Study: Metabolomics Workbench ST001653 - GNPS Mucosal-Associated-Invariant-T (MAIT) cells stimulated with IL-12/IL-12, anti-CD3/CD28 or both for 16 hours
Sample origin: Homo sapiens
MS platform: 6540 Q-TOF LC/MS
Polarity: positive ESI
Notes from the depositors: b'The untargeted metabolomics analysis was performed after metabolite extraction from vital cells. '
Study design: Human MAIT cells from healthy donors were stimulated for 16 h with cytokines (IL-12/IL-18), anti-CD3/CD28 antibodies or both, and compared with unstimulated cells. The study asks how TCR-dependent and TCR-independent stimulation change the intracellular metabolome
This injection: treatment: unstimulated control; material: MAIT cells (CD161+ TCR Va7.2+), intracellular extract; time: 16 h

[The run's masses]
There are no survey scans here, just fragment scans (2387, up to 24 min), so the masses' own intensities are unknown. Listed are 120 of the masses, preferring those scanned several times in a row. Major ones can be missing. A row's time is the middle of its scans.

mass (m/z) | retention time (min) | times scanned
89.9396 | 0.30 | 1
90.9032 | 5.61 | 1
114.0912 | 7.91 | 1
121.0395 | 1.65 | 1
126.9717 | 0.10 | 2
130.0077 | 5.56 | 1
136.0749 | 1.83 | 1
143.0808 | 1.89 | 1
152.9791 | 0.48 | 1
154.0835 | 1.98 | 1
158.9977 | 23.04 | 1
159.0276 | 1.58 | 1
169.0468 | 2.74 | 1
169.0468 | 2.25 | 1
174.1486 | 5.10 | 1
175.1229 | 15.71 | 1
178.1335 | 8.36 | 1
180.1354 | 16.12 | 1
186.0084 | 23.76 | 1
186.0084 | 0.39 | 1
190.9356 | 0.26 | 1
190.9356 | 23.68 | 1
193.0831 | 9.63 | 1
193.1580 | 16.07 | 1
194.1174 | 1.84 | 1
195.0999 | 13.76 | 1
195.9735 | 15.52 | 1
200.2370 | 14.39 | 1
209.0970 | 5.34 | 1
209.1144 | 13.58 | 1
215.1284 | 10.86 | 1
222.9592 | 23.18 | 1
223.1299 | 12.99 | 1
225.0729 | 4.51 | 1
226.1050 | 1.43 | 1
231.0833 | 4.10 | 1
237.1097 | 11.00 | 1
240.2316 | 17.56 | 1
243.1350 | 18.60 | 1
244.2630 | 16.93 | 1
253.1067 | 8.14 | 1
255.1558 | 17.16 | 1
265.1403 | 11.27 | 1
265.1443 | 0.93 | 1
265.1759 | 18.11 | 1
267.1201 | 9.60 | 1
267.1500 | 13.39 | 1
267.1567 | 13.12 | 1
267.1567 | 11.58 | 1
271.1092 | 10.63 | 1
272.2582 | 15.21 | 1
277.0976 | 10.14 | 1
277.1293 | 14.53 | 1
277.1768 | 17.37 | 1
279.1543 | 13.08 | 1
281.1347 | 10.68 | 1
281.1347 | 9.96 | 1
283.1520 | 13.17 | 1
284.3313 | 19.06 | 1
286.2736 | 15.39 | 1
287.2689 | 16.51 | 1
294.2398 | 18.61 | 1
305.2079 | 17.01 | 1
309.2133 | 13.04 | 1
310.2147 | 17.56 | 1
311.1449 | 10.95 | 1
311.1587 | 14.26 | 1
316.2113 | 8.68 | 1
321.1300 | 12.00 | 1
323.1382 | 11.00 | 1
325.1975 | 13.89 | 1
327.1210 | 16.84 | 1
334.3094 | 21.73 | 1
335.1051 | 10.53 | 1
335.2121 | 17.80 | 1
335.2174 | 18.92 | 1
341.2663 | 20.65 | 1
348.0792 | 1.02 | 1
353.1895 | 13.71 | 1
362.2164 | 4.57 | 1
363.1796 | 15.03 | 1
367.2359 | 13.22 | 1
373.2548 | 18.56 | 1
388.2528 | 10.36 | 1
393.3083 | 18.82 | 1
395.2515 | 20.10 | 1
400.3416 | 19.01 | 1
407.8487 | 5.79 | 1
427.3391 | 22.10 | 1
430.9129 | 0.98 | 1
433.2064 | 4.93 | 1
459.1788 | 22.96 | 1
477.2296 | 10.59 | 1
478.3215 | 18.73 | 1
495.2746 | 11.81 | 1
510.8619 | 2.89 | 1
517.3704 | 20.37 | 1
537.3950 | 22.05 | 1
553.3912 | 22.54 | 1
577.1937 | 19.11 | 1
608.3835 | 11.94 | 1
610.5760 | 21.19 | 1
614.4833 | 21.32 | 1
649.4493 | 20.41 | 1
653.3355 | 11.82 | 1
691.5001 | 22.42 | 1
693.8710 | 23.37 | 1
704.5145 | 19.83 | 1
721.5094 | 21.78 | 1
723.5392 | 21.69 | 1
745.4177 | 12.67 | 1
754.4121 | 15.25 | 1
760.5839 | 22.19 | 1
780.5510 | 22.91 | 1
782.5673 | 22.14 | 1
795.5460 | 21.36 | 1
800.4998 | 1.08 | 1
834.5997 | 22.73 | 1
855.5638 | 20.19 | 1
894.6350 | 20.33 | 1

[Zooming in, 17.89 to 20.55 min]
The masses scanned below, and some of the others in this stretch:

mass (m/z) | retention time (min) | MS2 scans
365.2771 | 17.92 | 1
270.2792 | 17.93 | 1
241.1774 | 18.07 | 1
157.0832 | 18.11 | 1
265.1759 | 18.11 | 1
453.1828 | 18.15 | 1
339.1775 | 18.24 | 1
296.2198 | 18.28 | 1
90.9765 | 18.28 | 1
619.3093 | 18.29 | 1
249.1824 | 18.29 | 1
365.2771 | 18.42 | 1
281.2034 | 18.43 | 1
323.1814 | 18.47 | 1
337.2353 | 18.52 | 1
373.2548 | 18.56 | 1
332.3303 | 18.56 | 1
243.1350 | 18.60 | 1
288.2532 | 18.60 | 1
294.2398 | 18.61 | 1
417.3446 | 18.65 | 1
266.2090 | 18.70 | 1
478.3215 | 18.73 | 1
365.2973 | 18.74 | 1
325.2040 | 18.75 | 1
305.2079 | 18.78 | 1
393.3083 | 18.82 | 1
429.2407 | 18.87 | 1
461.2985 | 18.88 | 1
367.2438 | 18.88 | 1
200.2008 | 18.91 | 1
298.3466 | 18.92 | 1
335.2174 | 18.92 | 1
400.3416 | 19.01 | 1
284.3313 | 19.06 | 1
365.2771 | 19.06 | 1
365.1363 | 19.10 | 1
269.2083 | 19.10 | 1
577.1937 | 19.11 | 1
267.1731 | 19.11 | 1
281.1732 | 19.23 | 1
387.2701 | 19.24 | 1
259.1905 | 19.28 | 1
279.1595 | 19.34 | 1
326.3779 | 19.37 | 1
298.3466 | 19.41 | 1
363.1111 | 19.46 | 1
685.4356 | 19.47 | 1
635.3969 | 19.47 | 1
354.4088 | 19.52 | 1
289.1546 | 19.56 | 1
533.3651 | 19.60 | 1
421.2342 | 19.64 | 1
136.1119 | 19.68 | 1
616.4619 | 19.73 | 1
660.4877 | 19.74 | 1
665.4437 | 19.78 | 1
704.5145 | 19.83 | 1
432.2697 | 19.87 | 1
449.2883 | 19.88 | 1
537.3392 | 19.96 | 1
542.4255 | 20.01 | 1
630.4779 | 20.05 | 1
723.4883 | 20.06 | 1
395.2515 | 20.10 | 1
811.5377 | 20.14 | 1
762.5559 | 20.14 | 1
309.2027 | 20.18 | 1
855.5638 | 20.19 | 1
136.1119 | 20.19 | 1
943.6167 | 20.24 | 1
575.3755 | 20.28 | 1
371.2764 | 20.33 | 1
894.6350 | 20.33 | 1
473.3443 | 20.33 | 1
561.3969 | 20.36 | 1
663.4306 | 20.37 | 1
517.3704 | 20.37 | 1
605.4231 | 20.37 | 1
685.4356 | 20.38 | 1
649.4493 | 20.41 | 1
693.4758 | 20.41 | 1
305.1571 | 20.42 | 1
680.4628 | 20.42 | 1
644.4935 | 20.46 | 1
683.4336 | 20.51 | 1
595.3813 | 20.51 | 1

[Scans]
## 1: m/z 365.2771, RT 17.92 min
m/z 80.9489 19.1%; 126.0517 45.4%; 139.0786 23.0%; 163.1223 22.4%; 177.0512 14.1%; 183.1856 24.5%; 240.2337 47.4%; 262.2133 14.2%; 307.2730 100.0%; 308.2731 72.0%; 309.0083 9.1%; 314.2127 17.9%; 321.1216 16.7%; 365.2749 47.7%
[M+Na]+ of C19H38N2O3; a weak lead is Lauramidopropyl betaine, CCCCCCCCCCCC(=O)NCCC[N+](C)(C)CC(=O)[O-] or something close to it. Class: Carboxylic acids and derivatives.
Annotated peaks:
126.0517: C4H9NNaO2+
163.1223: C10H15N2+
183.1856: C11H23N2+
262.2133: C15H29NNaO+
365.2749: C19H38N2NaO3+ precursor

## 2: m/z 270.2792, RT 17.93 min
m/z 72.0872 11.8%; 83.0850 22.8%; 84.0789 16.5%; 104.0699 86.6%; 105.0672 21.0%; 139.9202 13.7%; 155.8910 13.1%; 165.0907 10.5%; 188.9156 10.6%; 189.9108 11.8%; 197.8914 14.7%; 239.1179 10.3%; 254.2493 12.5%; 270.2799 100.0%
Ion formula probably C17H36NO+. A better scan would help confirm this. Some main peaks are unassigned, so the spectrum may be mixed.

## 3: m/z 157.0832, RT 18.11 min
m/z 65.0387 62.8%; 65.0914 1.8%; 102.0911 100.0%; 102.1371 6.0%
Likely inorganic or metal-containing ion. A better scan would help confirm this.

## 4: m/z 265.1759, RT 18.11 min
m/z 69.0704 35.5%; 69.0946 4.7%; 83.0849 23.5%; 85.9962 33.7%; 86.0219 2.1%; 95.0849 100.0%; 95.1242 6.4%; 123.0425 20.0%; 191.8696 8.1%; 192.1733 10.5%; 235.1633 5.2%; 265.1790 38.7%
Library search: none. Formula: undetermined.

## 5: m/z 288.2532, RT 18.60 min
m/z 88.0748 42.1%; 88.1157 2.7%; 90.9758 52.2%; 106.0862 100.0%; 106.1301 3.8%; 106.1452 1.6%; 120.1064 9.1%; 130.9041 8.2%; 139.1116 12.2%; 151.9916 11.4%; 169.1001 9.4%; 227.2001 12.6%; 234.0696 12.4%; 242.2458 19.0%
Lauryl diethanolamide, CCCCCCCCCCCC(=O)N(CCO)CCO or a close isomer (C16H33NO3, [M+H]+). Class: Fatty Acyls.
Annotated peaks:
88.0748: C4H10NO+
106.0862: C4H12NO2+
139.1116: C9H15O+
227.2001: C14H27O2+

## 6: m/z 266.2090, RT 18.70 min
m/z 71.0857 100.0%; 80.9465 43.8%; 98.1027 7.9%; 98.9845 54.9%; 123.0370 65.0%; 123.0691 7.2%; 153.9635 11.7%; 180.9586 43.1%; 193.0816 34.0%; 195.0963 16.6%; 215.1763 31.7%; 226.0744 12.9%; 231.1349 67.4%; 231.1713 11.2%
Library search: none. Formula: undetermined. Losses from the precursor: H2O + NH3 to 231.1713.

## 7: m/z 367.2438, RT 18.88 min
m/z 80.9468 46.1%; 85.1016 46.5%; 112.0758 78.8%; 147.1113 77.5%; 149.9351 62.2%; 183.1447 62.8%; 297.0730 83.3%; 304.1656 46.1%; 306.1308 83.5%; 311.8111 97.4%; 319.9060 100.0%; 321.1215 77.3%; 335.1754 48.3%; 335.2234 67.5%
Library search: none. Formula: undetermined.

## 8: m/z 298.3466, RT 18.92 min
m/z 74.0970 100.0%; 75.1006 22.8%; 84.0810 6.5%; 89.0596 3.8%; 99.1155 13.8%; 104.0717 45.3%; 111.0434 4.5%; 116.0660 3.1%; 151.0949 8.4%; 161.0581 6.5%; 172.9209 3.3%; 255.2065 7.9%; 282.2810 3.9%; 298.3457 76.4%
Ion formula C20H44N+; adduct and structure open. Class: Organonitrogen compounds.
Annotated peaks:
74.0970: C4H12N+
298.3457: C20H44N+ precursor

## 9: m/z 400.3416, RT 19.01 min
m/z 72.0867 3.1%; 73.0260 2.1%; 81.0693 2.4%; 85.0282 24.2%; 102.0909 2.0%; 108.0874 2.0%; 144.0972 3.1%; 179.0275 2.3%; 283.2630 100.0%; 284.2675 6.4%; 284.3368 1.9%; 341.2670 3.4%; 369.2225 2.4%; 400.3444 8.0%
Ion formula C23H46NO4+; adduct and structure open.
Annotated peaks:
85.0282: C4H5O2+
283.2630: C18H35O2+
400.3444: C23H46NO4+ precursor

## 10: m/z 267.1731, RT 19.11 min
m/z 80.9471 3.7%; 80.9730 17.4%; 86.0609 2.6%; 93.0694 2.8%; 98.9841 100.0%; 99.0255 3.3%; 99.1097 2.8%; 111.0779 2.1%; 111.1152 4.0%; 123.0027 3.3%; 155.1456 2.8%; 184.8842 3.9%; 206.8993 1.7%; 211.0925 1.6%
C12H28O4P+; most likely C12H27O4P as [M+H]+. No structure assigned. Class: Organic phosphoric acids and derivatives.
Annotated peaks:
80.9730: H2O3P+
98.9841: H4O4P+

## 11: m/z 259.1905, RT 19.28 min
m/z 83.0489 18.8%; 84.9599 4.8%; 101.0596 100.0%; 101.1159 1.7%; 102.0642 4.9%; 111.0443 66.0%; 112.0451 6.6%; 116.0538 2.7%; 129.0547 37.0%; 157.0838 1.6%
C14H27O4+; most likely C14H26O4 as [M+H]+. No structure assigned. Class: Fatty Acyls.
Annotated peaks:
83.0489: C5H7O+
101.0596: C5H9O2+
111.0443: C6H7O2+
129.0547: C6H9O3+
Structure candidates for C14H26O4 [M+H]+, most likely first:
25% Diisobutyl adipate, CC(C)COC(=O)CCCCC(=O)OCC(C)C
14% dibutyladipate, CCCCOC(=O)CCCCC(=O)OCCCC
61% not listed

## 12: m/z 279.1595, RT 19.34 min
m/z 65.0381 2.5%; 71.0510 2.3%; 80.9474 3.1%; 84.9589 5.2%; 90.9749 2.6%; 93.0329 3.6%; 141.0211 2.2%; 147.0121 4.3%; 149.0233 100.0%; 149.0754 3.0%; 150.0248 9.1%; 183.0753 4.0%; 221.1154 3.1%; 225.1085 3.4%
C16H23O4+; most likely C16H22O4 as [M+H]+. No structure assigned. Class: Benzene and substituted derivatives.
Annotated peaks:
149.0233: C8H5O3+

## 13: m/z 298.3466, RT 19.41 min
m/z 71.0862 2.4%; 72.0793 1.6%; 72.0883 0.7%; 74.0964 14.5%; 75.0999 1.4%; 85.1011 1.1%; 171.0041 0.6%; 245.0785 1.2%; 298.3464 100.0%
Ion formula C20H44N+; adduct and structure open. Class: Organonitrogen compounds.
Annotated peaks:
71.0862: C5H11+
74.0964: C4H12N+
85.1011: C6H13+
298.3464: C20H44N+ precursor

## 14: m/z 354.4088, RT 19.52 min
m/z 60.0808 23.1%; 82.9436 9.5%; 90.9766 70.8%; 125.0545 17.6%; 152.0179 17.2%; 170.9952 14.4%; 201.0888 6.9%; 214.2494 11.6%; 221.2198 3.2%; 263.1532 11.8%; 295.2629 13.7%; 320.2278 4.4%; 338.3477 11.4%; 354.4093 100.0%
Ion formula C24H52N+; adduct and structure open. A better scan would help confirm this. Some main peaks are unassigned, so the spectrum may be mixed.

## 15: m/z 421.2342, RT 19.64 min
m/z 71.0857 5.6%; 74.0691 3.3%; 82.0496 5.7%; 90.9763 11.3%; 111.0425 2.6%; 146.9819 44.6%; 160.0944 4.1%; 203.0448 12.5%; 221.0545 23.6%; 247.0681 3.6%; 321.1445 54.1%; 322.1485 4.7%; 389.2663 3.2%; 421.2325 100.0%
C18H39NaO7P+; most likely C18H39O7P as [M+Na]+. No structure assigned. Class: Organic phosphoric acids and derivatives.
Annotated peaks:
71.0857: C5H11+
146.9819: C2H5NaO4P+
203.0448: C6H13NaO4P+
221.0545: C6H15NaO5P+
321.1445: C12H27NaO6P+
421.2325: C18H39NaO7P+ precursor
Structure candidates for C18H39O7P [M+Na]+, most likely first:
17% Tri(butoxyethyl)phosphate, CCCCOCCOP(=O)(OCCOCCCC)OCCOCCCC
83% not listed

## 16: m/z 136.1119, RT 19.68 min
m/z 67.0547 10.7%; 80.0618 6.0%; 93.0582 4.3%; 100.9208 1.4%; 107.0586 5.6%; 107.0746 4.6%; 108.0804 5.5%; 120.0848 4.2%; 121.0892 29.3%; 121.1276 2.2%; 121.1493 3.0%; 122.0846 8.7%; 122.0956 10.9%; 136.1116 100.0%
Ion formula C9H14N+; adduct and structure open.
Annotated peaks:
67.0547: C5H7+
93.0582: C6H7N+•
108.0804: C7H10N+
121.0892: C8H11N+•
122.0956: C8H12N+
136.1116: C9H14N+ precursor

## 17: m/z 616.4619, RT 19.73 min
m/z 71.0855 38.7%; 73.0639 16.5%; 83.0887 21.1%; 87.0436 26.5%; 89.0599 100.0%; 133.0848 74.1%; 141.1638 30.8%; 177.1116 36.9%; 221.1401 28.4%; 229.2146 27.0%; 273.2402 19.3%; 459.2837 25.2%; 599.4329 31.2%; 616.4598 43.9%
Ion formula C30H66NO11+; adduct and structure open. Class: Organooxygen compounds.
Annotated peaks:
71.0855: C5H11+
73.0639: C4H9O+
87.0436: C4H7O2+
89.0599: C4H9O2+
133.0848: C6H13O3+
141.1638: C10H21+
177.1116: C8H17O4+
221.1401: C13H19NO2+•
229.2146: C14H29O2+
599.4329: C30H63O11+
616.4598: C30H66NO11+ precursor

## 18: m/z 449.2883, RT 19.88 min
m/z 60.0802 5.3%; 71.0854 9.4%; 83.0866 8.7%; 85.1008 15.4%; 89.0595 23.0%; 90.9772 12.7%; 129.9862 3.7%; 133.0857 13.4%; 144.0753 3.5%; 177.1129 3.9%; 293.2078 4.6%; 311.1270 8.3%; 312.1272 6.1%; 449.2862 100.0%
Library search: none. Formula: undetermined.

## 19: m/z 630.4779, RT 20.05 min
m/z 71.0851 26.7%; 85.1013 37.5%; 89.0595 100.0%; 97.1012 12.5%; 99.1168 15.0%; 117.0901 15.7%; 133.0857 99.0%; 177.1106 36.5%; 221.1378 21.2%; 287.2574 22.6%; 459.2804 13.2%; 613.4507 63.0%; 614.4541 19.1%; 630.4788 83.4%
Level 3: related to the [M+NH4]+ ion of Polidocanol, CCCCCCCCCCCCOCCOCCOCCOCCOCCOCCOCCOCCOCCO, with +CH2O (+30.0106 Da). (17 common, 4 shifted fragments) Formula C31H64O11, [M+NH4]+. The link is tentative.
Annotated peaks:
71.0851: C5H11+
85.1013: C6H13+
89.0595: C4H9O2+
97.1012: C7H13+
99.1168: C7H15+
117.0901: C6H13O2+
133.0857: C6H13O3+
221.1378: C10H21O5+
287.2574: C17H35O3+
613.4507: C31H65O11+
630.4788: C31H68NO11+ precursor

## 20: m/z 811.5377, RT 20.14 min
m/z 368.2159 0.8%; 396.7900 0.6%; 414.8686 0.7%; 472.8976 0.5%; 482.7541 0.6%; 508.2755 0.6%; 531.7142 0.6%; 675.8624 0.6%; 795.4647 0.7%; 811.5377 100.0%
Ion formula C39H80NaO15+; adduct and structure open. Another ion of the same compound would help confirm this.

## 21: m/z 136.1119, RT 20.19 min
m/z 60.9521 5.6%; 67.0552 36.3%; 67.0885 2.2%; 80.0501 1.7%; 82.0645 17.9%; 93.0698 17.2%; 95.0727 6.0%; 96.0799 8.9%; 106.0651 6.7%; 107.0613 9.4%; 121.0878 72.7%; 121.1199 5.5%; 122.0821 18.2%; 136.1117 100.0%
Ion formula C9H14N+; adduct and structure open.
Annotated peaks:
82.0645: C5H8N+
93.0698: C7H9+
96.0799: C6H10N+
106.0651: C7H8N+
121.0878: C8H11N+•
136.1117: C9H14N+ precursor

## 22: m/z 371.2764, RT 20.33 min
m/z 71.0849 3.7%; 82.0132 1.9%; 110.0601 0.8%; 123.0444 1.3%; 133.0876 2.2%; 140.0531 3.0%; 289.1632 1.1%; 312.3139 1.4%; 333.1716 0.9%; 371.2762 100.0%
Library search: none. Formula: undetermined.

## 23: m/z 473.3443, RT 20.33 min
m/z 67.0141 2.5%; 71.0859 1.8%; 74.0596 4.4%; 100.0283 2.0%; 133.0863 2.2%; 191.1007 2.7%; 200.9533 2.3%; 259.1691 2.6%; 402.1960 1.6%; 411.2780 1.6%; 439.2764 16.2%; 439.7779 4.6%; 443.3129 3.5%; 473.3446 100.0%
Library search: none. Formula: undetermined.

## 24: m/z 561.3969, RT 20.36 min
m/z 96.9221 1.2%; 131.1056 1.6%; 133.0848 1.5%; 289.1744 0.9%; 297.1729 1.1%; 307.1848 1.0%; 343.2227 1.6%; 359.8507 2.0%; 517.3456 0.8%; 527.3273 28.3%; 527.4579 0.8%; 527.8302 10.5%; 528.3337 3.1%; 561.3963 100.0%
Ion formula probably C28H58NaO9+. A better scan would help confirm this.

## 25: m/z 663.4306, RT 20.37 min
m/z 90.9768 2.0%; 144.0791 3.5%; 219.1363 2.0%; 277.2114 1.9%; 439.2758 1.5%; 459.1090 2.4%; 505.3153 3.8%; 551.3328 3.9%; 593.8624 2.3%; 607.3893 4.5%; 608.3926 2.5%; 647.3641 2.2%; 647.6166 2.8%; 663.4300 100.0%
Ion formula probably C32H64NaO12+. Another ion of the same compound would help confirm this.

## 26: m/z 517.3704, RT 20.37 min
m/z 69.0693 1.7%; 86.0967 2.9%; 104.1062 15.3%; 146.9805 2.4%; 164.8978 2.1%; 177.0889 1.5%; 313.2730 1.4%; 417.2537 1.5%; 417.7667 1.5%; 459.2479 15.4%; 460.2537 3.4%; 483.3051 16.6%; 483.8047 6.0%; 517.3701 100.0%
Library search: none. Formula: undetermined.

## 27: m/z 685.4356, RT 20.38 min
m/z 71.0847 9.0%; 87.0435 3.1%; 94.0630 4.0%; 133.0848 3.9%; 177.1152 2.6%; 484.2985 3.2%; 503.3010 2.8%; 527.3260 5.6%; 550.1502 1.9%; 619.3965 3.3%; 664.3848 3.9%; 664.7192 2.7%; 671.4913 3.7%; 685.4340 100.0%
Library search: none. Formula: undetermined.

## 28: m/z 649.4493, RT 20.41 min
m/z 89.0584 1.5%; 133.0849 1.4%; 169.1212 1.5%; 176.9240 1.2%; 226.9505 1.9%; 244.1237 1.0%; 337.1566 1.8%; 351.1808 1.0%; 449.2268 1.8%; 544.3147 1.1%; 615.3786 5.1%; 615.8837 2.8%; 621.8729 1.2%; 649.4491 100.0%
Ion formula probably C32H66NaO11+. Another ion of the same compound would help confirm this.

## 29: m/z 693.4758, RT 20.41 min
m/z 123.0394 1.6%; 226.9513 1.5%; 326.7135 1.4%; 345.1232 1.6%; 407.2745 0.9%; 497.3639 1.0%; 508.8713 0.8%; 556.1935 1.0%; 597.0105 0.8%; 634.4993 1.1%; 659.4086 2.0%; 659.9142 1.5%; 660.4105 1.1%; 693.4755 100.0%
Ion formula probably C34H70NaO12+. Another ion of the same compound would help confirm this.

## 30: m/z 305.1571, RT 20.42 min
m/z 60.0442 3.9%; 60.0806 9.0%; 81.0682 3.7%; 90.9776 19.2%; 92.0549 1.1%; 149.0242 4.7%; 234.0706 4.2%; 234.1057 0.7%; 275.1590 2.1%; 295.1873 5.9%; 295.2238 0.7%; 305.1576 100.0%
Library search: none. Formula: undetermined.

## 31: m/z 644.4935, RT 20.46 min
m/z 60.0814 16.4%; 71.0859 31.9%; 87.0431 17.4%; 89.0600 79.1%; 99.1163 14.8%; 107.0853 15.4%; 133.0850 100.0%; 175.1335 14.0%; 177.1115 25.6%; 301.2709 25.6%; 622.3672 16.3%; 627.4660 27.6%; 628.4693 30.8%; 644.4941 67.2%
[M+NH4]+ of C32H66O11; probably CCCCCCCCCCCCOCCOCCOCCOCCOCCOCCOCCOCCOCCOCCO or a near isomer.
Annotated peaks:
71.0859: C5H11+
87.0431: C4H7O2+
89.0600: C4H9O2+
99.1163: C7H15+
107.0853: C8H11+
133.0850: C6H13O3+
175.1335: C9H19O3+
177.1115: C8H17O4+
627.4660: C32H67O11+
644.4941: C32H70NO11+ precursor

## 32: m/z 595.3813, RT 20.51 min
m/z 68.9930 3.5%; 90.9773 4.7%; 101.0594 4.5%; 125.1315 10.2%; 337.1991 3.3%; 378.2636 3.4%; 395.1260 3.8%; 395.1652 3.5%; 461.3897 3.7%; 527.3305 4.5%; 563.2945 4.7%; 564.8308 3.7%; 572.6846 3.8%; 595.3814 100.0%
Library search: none. Formula: undetermined.

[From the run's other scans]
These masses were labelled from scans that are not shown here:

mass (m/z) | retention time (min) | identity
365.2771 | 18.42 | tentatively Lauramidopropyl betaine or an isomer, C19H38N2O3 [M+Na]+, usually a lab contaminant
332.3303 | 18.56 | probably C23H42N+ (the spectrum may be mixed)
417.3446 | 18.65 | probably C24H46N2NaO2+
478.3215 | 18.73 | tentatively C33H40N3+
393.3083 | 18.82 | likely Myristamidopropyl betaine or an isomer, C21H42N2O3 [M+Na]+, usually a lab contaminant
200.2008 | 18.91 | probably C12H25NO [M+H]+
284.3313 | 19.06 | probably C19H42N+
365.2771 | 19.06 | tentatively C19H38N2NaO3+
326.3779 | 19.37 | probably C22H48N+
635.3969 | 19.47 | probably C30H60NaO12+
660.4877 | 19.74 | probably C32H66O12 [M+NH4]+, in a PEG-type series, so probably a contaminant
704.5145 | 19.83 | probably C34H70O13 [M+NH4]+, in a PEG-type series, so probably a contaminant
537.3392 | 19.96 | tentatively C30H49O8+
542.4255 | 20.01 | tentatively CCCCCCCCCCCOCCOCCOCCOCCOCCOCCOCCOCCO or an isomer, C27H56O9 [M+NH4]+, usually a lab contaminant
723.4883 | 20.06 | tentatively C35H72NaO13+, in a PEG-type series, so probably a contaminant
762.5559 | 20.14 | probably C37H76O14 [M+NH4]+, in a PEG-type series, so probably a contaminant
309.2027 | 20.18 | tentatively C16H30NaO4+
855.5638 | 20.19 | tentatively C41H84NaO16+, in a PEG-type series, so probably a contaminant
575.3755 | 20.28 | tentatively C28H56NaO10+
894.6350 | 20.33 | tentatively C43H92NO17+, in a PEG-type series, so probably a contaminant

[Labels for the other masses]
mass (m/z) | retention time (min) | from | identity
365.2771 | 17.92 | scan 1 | tentatively Lauramidopropyl betaine or an isomer, C19H38N2O3 [M+Na]+, usually a lab contaminant
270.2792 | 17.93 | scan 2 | tentatively C17H36NO+ (the spectrum may be mixed)
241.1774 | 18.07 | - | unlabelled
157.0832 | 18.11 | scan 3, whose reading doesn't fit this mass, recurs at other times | unlabelled (perhaps background, or a peak's tail)
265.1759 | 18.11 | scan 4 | unlabelled
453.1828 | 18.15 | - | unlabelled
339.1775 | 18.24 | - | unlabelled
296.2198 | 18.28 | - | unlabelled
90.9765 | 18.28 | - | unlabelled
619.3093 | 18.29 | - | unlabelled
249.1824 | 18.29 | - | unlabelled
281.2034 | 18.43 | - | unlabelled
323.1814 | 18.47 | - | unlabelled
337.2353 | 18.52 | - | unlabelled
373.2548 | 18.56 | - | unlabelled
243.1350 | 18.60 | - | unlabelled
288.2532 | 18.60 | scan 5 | Lauryl diethanolamide or an isomer, C16H33NO3 [M+H]+, usually a lab contaminant
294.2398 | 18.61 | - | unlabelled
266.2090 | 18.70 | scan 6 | unlabelled
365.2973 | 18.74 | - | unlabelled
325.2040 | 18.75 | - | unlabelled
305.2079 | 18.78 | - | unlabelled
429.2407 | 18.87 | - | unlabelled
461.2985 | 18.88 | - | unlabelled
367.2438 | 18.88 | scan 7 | unlabelled
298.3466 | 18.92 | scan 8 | C20H44N+
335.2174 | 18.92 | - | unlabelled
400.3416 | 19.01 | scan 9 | C23H46NO4+
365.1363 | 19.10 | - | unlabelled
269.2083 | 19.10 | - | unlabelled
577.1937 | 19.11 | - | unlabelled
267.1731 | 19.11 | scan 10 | probably C12H27O4P [M+H]+
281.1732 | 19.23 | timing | probably [M+Na]+ of the molecule that gives 259.1905 (C14H26O4)
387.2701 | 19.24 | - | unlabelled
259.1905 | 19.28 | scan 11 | probably C14H26O4 [M+H]+
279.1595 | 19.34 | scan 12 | probably C16H22O4 [M+H]+
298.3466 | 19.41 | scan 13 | C20H44N+
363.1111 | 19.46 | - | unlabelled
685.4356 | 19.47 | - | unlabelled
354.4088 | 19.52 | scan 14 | probably C24H52N+ (the spectrum may be mixed)
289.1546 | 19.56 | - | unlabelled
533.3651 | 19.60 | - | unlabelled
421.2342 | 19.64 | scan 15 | probably C18H39O7P [M+Na]+
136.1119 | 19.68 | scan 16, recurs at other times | C9H14N+ (perhaps background, or a peak's tail)
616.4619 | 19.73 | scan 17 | C30H66NO11+, in a PEG-type series, so probably a contaminant
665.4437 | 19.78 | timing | probably [M+Na]+ of the molecule that gives 660.4877 (C32H66O12), in a PEG-type series, so probably a contaminant
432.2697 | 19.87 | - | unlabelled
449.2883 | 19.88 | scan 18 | unlabelled
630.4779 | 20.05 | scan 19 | probably C31H64O11 [M+NH4]+, in a PEG-type series, so probably a contaminant
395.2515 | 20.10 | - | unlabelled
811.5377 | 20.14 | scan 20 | probably C39H80NaO15+, in a PEG-type series, so probably a contaminant
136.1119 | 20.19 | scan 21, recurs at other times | C9H14N+ (perhaps background, or a peak's tail)
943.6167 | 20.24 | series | probably a PEG-type polymer or detergent, in a series 44.026 Da apart in neutral mass
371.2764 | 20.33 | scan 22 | unlabelled
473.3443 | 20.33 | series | probably a PEG-type polymer or detergent, in a series 44.026 Da apart in neutral mass
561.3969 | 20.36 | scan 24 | tentatively C28H58NaO9+, in a PEG-type series, so probably a contaminant
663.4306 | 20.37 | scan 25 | tentatively C32H64NaO12+
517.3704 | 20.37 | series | probably a PEG-type polymer or detergent, in a series 44.026 Da apart in neutral mass
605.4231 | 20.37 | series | probably a PEG-type polymer or detergent, in a series 44.026 Da apart in neutral mass
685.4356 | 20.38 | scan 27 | unlabelled
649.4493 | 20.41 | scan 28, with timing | probably [M+Na]+ of the molecule that gives 644.4935 (likely CCCCCCCCCCCCOCCOCCOCCOCCOCCOCCOCCOCCOCCOCCO or an isomer), usually a lab contaminant
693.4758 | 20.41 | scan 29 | tentatively C34H70NaO12+, in a PEG-type series, so probably a contaminant
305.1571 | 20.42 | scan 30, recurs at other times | unlabelled (perhaps background, or a peak's tail)
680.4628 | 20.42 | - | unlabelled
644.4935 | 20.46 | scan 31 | likely CCCCCCCCCCCCOCCOCCOCCOCCOCCOCCOCCOCCOCCOCCO or an isomer, C32H66O11 [M+NH4]+, usually a lab contaminant
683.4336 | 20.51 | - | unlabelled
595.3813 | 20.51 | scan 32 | unlabelled

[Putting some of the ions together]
- At 19.28 min, 2 masses probably come from one molecule, C14H26O4: 259.1905 [M+H]+ and 281.1732 [M+Na]+.
- At 19.74 min, 2 masses probably come from one molecule, C32H66O12, in a PEG-type series, so probably a contaminant: 660.4877 [M+NH4]+ and 665.4437 [M+Na]+.
- At 20.46 min, 2 masses probably come from one molecule, likely CCCCCCCCCCCCOCCOCCOCCOCCOCCOCCOCCOCCOCCOCCO or an isomer (C32H66O11), usually a lab contaminant: 644.4935 [M+NH4]+ and 649.4493 [M+Na]+.